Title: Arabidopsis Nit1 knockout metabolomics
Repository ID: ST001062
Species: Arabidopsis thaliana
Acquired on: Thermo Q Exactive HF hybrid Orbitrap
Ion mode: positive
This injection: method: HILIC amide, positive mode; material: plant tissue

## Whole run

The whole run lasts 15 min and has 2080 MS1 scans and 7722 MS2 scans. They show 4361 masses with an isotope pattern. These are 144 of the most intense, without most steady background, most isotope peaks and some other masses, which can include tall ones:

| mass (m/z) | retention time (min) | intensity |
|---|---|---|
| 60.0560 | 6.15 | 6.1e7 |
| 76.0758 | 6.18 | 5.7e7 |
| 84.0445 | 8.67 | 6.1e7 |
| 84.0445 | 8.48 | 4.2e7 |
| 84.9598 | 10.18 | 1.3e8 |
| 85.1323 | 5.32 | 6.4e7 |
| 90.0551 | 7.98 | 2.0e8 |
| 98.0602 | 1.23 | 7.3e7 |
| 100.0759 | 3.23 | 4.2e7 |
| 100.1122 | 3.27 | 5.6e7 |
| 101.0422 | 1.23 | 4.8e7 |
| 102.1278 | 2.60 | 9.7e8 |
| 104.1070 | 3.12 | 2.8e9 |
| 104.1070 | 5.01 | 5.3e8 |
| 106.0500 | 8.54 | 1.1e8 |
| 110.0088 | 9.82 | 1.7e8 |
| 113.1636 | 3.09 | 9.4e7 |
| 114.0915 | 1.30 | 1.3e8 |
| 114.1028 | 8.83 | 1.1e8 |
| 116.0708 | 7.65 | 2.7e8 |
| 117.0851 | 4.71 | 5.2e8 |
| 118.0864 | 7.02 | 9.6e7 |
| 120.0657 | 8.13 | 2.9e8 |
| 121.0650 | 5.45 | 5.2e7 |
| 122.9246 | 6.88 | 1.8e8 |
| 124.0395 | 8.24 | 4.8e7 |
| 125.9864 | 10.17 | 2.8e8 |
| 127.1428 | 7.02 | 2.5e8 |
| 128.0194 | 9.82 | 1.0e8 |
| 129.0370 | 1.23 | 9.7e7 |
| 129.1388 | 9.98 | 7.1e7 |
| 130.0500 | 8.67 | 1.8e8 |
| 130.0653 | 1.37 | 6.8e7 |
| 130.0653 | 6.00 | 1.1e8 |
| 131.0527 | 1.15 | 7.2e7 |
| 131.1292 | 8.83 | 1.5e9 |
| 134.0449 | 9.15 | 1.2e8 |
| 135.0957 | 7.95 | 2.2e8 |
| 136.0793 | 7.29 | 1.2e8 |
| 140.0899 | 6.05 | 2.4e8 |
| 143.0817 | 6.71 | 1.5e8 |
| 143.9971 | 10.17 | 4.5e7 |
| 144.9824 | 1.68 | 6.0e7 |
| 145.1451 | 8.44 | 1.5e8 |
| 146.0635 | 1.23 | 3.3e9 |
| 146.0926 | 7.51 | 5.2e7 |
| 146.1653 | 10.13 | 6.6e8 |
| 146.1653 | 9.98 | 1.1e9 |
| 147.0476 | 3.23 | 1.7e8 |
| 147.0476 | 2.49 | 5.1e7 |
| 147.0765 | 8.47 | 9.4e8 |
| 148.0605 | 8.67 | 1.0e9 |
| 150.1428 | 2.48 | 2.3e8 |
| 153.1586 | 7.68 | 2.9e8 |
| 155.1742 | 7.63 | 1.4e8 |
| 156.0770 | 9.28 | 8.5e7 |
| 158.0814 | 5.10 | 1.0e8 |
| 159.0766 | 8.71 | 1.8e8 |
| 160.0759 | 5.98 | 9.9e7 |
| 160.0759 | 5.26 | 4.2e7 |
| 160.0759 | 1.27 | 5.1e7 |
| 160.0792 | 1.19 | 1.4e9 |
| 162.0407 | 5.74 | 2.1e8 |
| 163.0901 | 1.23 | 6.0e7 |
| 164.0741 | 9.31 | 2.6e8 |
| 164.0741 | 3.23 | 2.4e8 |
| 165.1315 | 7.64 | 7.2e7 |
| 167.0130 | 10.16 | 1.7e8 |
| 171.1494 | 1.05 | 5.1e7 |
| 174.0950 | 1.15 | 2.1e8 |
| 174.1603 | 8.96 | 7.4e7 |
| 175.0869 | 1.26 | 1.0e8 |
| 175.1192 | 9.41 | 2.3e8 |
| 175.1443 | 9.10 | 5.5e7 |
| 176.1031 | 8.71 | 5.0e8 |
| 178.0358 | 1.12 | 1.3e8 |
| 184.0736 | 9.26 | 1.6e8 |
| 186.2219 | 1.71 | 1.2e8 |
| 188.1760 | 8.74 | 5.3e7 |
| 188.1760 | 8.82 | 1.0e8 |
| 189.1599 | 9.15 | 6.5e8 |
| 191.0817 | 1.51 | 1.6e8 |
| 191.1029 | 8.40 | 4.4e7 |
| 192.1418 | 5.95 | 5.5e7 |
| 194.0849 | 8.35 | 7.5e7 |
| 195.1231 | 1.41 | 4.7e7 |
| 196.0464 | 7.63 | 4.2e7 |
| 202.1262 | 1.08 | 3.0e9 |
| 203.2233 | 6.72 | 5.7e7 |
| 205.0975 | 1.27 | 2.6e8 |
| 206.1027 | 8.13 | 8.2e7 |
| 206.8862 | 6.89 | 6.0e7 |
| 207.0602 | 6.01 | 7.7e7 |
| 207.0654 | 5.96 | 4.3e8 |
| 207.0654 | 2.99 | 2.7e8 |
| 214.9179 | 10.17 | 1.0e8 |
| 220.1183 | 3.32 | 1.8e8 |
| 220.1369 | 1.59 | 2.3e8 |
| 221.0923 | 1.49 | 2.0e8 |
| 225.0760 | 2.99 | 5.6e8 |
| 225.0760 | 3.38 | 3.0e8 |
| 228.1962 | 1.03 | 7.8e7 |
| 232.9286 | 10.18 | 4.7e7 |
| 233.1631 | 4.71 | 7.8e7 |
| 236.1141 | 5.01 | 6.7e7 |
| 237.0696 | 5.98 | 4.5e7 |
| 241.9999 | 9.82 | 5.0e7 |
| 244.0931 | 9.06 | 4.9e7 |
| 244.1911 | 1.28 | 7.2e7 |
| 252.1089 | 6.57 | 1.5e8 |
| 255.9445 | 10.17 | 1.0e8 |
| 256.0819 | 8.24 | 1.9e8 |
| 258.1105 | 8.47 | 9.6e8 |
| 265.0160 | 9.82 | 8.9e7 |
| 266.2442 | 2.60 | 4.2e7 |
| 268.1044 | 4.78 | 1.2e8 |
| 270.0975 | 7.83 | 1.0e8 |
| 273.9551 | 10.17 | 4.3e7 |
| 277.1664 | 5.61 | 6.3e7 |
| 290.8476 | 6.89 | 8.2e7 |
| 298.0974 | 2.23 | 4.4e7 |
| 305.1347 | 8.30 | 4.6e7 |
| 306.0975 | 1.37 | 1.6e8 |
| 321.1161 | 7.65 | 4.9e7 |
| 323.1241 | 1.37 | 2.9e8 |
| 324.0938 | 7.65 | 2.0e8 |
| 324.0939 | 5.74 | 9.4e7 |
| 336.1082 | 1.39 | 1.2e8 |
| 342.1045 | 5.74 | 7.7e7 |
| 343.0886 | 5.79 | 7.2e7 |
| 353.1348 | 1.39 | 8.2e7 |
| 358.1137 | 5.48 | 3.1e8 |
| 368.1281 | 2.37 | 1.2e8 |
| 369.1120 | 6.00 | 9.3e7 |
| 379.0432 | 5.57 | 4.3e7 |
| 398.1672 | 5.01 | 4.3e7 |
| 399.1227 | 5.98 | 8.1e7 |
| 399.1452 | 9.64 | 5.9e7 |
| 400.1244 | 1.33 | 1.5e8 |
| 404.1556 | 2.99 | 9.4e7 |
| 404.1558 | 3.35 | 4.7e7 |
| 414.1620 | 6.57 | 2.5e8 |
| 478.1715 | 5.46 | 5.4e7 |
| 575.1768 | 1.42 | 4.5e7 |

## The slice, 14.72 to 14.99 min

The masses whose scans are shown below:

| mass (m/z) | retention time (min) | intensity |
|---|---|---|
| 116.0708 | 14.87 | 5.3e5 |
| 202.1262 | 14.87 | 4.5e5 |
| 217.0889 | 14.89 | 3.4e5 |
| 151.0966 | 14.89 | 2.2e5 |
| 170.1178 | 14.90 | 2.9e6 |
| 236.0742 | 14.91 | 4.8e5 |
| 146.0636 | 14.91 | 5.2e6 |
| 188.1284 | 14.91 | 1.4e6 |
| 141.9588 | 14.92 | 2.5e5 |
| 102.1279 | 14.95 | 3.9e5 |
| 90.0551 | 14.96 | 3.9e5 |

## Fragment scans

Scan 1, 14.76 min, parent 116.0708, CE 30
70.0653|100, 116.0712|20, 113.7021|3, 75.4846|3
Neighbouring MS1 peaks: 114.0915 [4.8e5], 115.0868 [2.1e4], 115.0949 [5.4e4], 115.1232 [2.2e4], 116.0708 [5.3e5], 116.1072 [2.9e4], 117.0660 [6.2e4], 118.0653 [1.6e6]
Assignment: Ion C5H10NO2+, likely [M+H]+ of C5H9NO2; structure open. Estimated probability 0.73. Likely class: Carboxylic acids and derivatives. This scan alone may not settle the call.
Peaks:
- 70.0653 C4H8N+
- 116.0712 C5H10NO2+ (precursor)
Structure candidates for C5H9NO2 [M+H]+, most likely first:
- Proline, O=C(O)C1CCCN1 0.32
- something else 0.68

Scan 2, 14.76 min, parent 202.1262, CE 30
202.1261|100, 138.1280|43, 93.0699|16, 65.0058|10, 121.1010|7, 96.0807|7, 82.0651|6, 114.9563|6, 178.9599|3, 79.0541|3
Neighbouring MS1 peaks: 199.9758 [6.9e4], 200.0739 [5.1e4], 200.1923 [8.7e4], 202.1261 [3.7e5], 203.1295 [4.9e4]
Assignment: Level 3: C10H19NOS | [M+H]+ | 9-methanesulfinylnonanenitrile or isomer | CS(=O)CCCCCCCCC#N.
Peaks:
- 79.0541 C6H7+
- 82.0651 C5H8N+
- 93.0699 C7H9+
- 96.0807 C6H10N+
- 121.1010 C9H13+
- 138.1280 C9H16N+
- 202.1261 C10H20NOS+ (precursor)

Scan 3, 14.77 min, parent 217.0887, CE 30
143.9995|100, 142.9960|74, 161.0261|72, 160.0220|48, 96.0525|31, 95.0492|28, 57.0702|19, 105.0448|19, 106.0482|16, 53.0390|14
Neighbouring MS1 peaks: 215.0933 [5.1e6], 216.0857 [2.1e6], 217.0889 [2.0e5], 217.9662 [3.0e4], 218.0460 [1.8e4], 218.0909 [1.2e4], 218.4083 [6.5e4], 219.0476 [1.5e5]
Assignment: Reads as magnesium adduct ion (MgC4H16N3O4Na+). Estimated probability 0.55.

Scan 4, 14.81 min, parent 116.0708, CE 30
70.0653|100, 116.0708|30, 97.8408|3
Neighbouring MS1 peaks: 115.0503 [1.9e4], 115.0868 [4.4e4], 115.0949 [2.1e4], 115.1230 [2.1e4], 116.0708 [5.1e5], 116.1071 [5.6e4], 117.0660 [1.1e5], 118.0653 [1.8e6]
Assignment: [M+H]+ of C5H9NO2, probably Proline, O=C(O)C1CCCN1. This scan alone may not settle the call. Estimated probability 0.86.
Peaks:
- 70.0653 C4H8N+ pyrrolinium (proline/pyrrolidine immonium)
- 116.0708 C5H10NO2+ (precursor)
Structure candidates for C5H9NO2 [M+H]+, most likely first:
- Proline, O=C(O)C1CCCN1 0.86
- something else 0.14

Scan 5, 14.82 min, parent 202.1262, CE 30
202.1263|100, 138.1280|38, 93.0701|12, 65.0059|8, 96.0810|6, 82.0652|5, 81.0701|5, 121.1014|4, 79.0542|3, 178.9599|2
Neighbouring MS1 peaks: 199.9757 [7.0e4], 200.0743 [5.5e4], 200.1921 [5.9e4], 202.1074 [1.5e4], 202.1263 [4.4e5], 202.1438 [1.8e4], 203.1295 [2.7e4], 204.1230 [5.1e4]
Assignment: Formula C10H19NOS, ion [M+H]+. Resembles 9-methanesulfinylnonanenitrile (CS(=O)CCCCCCCCC#N) but not peak for peak; possibly an isomer.
Peaks:
- 79.0542 C6H7+
- 81.0701 C6H9+
- 82.0652 C5H8N+
- 93.0701 C7H9+
- 96.0810 C6H10N+
- 121.1014 C9H13+
- 138.1280 C9H16N+
- 202.1263 C10H20NOS+ (precursor)

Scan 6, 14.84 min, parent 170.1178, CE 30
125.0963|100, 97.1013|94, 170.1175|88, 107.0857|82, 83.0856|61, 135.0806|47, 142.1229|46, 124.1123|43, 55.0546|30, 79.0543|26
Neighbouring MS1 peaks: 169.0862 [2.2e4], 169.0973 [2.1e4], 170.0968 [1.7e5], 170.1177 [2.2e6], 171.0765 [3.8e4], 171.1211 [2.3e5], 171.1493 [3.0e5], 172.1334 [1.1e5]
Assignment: Composition C9H16NO2+; not identified further. Estimated probability 1.00.
Peaks:
- 55.0546 C4H7+
- 79.0543 C6H7+
- 83.0856 C6H11+
- 97.1013 C7H13+
- 107.0857 C8H11+
- 124.1123 C8H14N+
- 125.0963 C8H13O+
- 135.0806 C9H11O+
- 142.1229 C8H16NO+
- 170.1175 C9H16NO2+ (precursor)

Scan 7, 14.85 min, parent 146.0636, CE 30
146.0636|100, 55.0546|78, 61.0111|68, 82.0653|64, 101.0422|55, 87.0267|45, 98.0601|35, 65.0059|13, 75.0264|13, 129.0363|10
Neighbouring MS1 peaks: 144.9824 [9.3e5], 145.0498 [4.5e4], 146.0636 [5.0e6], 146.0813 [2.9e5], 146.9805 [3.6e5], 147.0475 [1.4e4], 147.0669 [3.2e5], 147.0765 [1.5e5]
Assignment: Composition C6H12NOS+; not identified further. Estimated probability 1.00. Likely class: Sulfoxides.
Peaks:
- 55.0546 C4H7+
- 61.0111 C2H5S+
- 65.0059 CH5OS+
- 75.0264 C3H7S+
- 82.0653 C5H8N+
- 87.0267 C4H7S+
- 98.0601 C5H8NO+
- 101.0422 C5H9S+
- 129.0363 C6H9OS+
- 146.0636 C6H12NOS+ (precursor)

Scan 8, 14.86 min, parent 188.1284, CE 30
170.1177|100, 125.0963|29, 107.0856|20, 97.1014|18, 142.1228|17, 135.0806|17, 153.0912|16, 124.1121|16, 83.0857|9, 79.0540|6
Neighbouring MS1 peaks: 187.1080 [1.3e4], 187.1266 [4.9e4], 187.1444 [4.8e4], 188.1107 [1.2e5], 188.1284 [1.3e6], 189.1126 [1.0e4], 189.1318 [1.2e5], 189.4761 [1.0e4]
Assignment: Composition C9H18NO3+; not identified further. Estimated probability 1.00. Likely class: Fatty Acyls.
Peaks:
- 79.0540 C6H7+
- 83.0857 C6H11+
- 97.1014 C7H13+
- 107.0856 C8H11+
- 124.1121 C8H14N+
- 125.0963 C8H13O+
- 135.0806 C9H11O+
- 142.1228 C8H16NO+
- 153.0912 C9H13O2+
- 170.1177 C9H16NO2+

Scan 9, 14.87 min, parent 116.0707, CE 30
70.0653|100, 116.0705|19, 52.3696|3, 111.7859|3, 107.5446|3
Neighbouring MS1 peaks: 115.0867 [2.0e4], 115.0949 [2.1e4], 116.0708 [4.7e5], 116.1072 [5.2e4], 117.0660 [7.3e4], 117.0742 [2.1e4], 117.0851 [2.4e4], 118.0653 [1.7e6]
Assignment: Ion C5H10NO2+, likely [M+H]+ of C5H9NO2; structure open. This scan alone may not settle the call. Estimated probability 0.73.
Peaks:
- 70.0653 C4H8N+
- 116.0705 C5H10NO2+ (precursor)
Structure candidates for C5H9NO2 [M+H]+, most likely first:
- Proline, O=C(O)C1CCCN1 0.32
- something else 0.68

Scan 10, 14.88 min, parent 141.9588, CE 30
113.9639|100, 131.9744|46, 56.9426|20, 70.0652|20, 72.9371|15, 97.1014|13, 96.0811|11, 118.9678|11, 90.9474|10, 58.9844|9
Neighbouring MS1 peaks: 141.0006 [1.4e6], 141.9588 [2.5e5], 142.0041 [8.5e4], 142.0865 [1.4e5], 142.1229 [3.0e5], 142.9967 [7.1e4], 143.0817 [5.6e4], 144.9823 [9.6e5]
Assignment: Likely inorganic or metal-containing ion. Estimated probability 0.80. The spectrum may be mixed.

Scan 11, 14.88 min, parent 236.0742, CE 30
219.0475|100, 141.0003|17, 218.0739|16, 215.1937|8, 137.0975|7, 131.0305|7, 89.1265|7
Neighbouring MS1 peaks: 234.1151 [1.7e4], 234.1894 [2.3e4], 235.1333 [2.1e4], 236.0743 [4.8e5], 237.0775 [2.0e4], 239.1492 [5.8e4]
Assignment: [M+NH4]+ of C12H10O2S, probably Diphenylsulfone, O=S(=O)(c1ccccc1)c1ccccc1. This scan alone may not settle the call. Estimated probability 0.89.
Peaks:
- 141.0003 C6H5O2S+ from *S(=O)(=O)c1ccccc1
- 219.0475 C12H11O2S+
Structure candidates for C12H10O2S [M+NH4]+, most likely first:
- Diphenylsulfone, O=S(=O)(c1ccccc1)c1ccccc1 0.89
- something else 0.11

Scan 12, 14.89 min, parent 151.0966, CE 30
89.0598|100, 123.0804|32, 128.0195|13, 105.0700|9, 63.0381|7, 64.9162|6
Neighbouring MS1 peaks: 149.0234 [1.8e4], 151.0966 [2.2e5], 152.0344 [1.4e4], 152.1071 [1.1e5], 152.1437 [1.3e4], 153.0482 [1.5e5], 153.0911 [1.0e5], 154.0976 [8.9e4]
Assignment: Tentatively Triethylene glycol, OCCOCCOCCO or a related isomer (C6H14O4, [M+H]+). Estimated probability 0.52.
Peaks:
- 89.0598 C4H9O2+
Structure candidates for C6H14O4 [M+H]+, most likely first:
- Triethylene glycol, OCCOCCOCCO 0.47
- something else 0.53

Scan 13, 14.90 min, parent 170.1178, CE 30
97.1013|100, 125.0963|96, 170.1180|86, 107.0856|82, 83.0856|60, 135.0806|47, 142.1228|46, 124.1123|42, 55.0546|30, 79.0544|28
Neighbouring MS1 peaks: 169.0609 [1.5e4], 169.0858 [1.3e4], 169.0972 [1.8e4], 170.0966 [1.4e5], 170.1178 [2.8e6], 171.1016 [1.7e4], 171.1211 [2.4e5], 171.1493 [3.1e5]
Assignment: Composition C9H16NO2+; not identified further. Estimated probability 1.00.
Peaks:
- 55.0546 C4H7+
- 79.0544 C6H7+
- 83.0856 C6H11+
- 97.1013 C7H13+
- 107.0856 C8H11+
- 124.1123 C8H14N+
- 125.0963 C8H13O+
- 135.0806 C9H11O+
- 142.1228 C8H16NO+
- 170.1180 C9H16NO2+ (precursor)

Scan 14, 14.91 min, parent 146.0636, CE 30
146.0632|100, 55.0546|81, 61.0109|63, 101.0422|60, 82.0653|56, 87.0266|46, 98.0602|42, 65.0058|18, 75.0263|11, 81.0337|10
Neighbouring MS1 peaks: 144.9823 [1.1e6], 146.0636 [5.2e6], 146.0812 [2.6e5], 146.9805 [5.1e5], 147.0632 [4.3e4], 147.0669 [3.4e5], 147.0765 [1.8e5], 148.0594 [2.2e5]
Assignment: Composition C6H12NOS+; not identified further. Estimated probability 1.00. Likely class: Sulfoxides.
Peaks:
- 55.0546 C4H7+
- 61.0109 C2H5S+
- 65.0058 CH5OS+
- 75.0263 C3H7S+
- 81.0337 C5H5O+
- 82.0653 C5H8N+
- 87.0266 C4H7S+
- 98.0602 C5H8NO+
- 101.0422 C5H9S+
- 146.0632 C6H12NOS+ (precursor)

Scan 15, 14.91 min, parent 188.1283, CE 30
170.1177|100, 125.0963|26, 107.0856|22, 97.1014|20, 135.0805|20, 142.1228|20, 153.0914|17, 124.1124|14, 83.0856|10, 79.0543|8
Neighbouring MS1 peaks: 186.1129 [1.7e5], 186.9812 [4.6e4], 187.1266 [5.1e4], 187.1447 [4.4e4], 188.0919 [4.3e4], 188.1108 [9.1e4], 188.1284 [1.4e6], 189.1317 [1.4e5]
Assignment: Ion C9H18NO3+, likely [M+H]+ of C9H17NO3; structure open. Estimated probability 0.98.
Peaks:
- 79.0543 C6H7+
- 83.0856 C6H11+
- 97.1014 C7H13+
- 107.0856 C8H11+
- 124.1124 C8H14N+
- 125.0963 C8H13O+
- 135.0805 C9H11O+
- 142.1228 C8H16NO+
- 153.0914 C9H13O2+
- 170.1177 C9H16NO2+
Structure candidates for C9H17NO3 [M+H]+, most likely first:
- 9-amino-9-oxononanoic acid, NC(=O)CCCCCCCC(=O)O 0.33
- 8-amino-7-oxononanoic acid, CC(N)C(=O)CCCCCC(=O)O 0.07
- 8-amino-2-methyl-8-oxooctanoic acid, CC(CCCCCC(N)=O)C(=O)O 0.05
- something else 0.55

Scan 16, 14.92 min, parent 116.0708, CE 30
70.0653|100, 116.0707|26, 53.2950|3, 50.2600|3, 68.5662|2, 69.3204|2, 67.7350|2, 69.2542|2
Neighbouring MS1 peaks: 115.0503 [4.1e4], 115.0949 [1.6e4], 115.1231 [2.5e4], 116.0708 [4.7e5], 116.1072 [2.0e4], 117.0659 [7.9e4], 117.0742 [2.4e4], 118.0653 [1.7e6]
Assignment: Ion C5H10NO2+, likely [M+H]+ of C5H9NO2; structure open. Estimated probability 0.73. Likely class: Carboxylic acids and derivatives. This scan alone may not settle the call.
Peaks:
- 70.0653 C4H8N+
- 116.0707 C5H10NO2+ (precursor)
Structure candidates for C5H9NO2 [M+H]+, most likely first:
- Proline, O=C(O)C1CCCN1 0.32
- something else 0.68

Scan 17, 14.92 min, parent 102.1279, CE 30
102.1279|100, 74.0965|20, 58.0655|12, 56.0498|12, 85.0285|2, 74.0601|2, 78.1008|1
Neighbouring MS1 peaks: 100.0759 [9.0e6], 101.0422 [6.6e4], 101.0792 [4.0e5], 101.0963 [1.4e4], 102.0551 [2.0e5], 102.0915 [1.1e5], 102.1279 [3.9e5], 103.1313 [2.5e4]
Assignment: Ion C6H16N+, likely [M+H]+ of C6H15N; structure open. Estimated probability 0.89. Likely class: Organonitrogen compounds.
Peaks:
- 58.0655 C3H8N+
- 74.0965 C4H12N+
- 102.1279 C6H16N+ (precursor)
Structure candidates for C6H15N [M+H]+, most likely first:
- Triethylamine, CCN(CC)CC 0.44
- something else 0.56

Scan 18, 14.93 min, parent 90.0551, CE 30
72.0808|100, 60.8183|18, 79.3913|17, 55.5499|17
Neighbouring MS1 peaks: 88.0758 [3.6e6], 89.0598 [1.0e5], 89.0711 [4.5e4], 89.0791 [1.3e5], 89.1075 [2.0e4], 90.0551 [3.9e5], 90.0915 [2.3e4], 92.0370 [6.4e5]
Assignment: Composition C3H8NO2+; not identified further. This scan alone may not settle the call. Much of the strong signal is not assigned to this ion.

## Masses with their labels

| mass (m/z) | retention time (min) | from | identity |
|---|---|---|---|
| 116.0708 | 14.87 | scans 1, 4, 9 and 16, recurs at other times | likely Proline, C5H9NO2 [M+H]+ (perhaps background, or a peak's tail) |
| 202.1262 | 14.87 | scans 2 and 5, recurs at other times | tentatively 9-methanesulfinylnonanenitrile or an isomer, C10H19NOS [M+H]+ (perhaps background, or a peak's tail) |
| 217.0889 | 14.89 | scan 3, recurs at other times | probably a magnesium adduct ion (perhaps background, or a peak's tail) |
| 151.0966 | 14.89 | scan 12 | tentatively Triethylene glycol or an isomer, C6H14O4 [M+H]+, usually a lab contaminant |
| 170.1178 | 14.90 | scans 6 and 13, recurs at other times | C9H16NO2+ (perhaps background, or a peak's tail) |
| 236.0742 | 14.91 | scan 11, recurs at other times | likely Diphenylsulfone, C12H10O2S [M+NH4]+, usually a lab contaminant (perhaps background, or a peak's tail) |
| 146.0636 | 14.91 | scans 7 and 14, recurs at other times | C6H12NOS+ (perhaps background, or a peak's tail) |
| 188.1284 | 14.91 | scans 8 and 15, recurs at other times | probably C9H17NO3 [M+H]+ (perhaps background, or a peak's tail) |
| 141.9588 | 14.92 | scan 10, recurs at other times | probably an inorganic or metal-containing ion (perhaps background, or a peak's tail) |
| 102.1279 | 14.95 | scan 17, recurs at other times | probably C6H15N [M+H]+ (perhaps background, or a peak's tail) |
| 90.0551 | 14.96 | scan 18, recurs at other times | probably C3H8NO2+ (the spectrum may be mixed) (perhaps background, or a peak's tail) |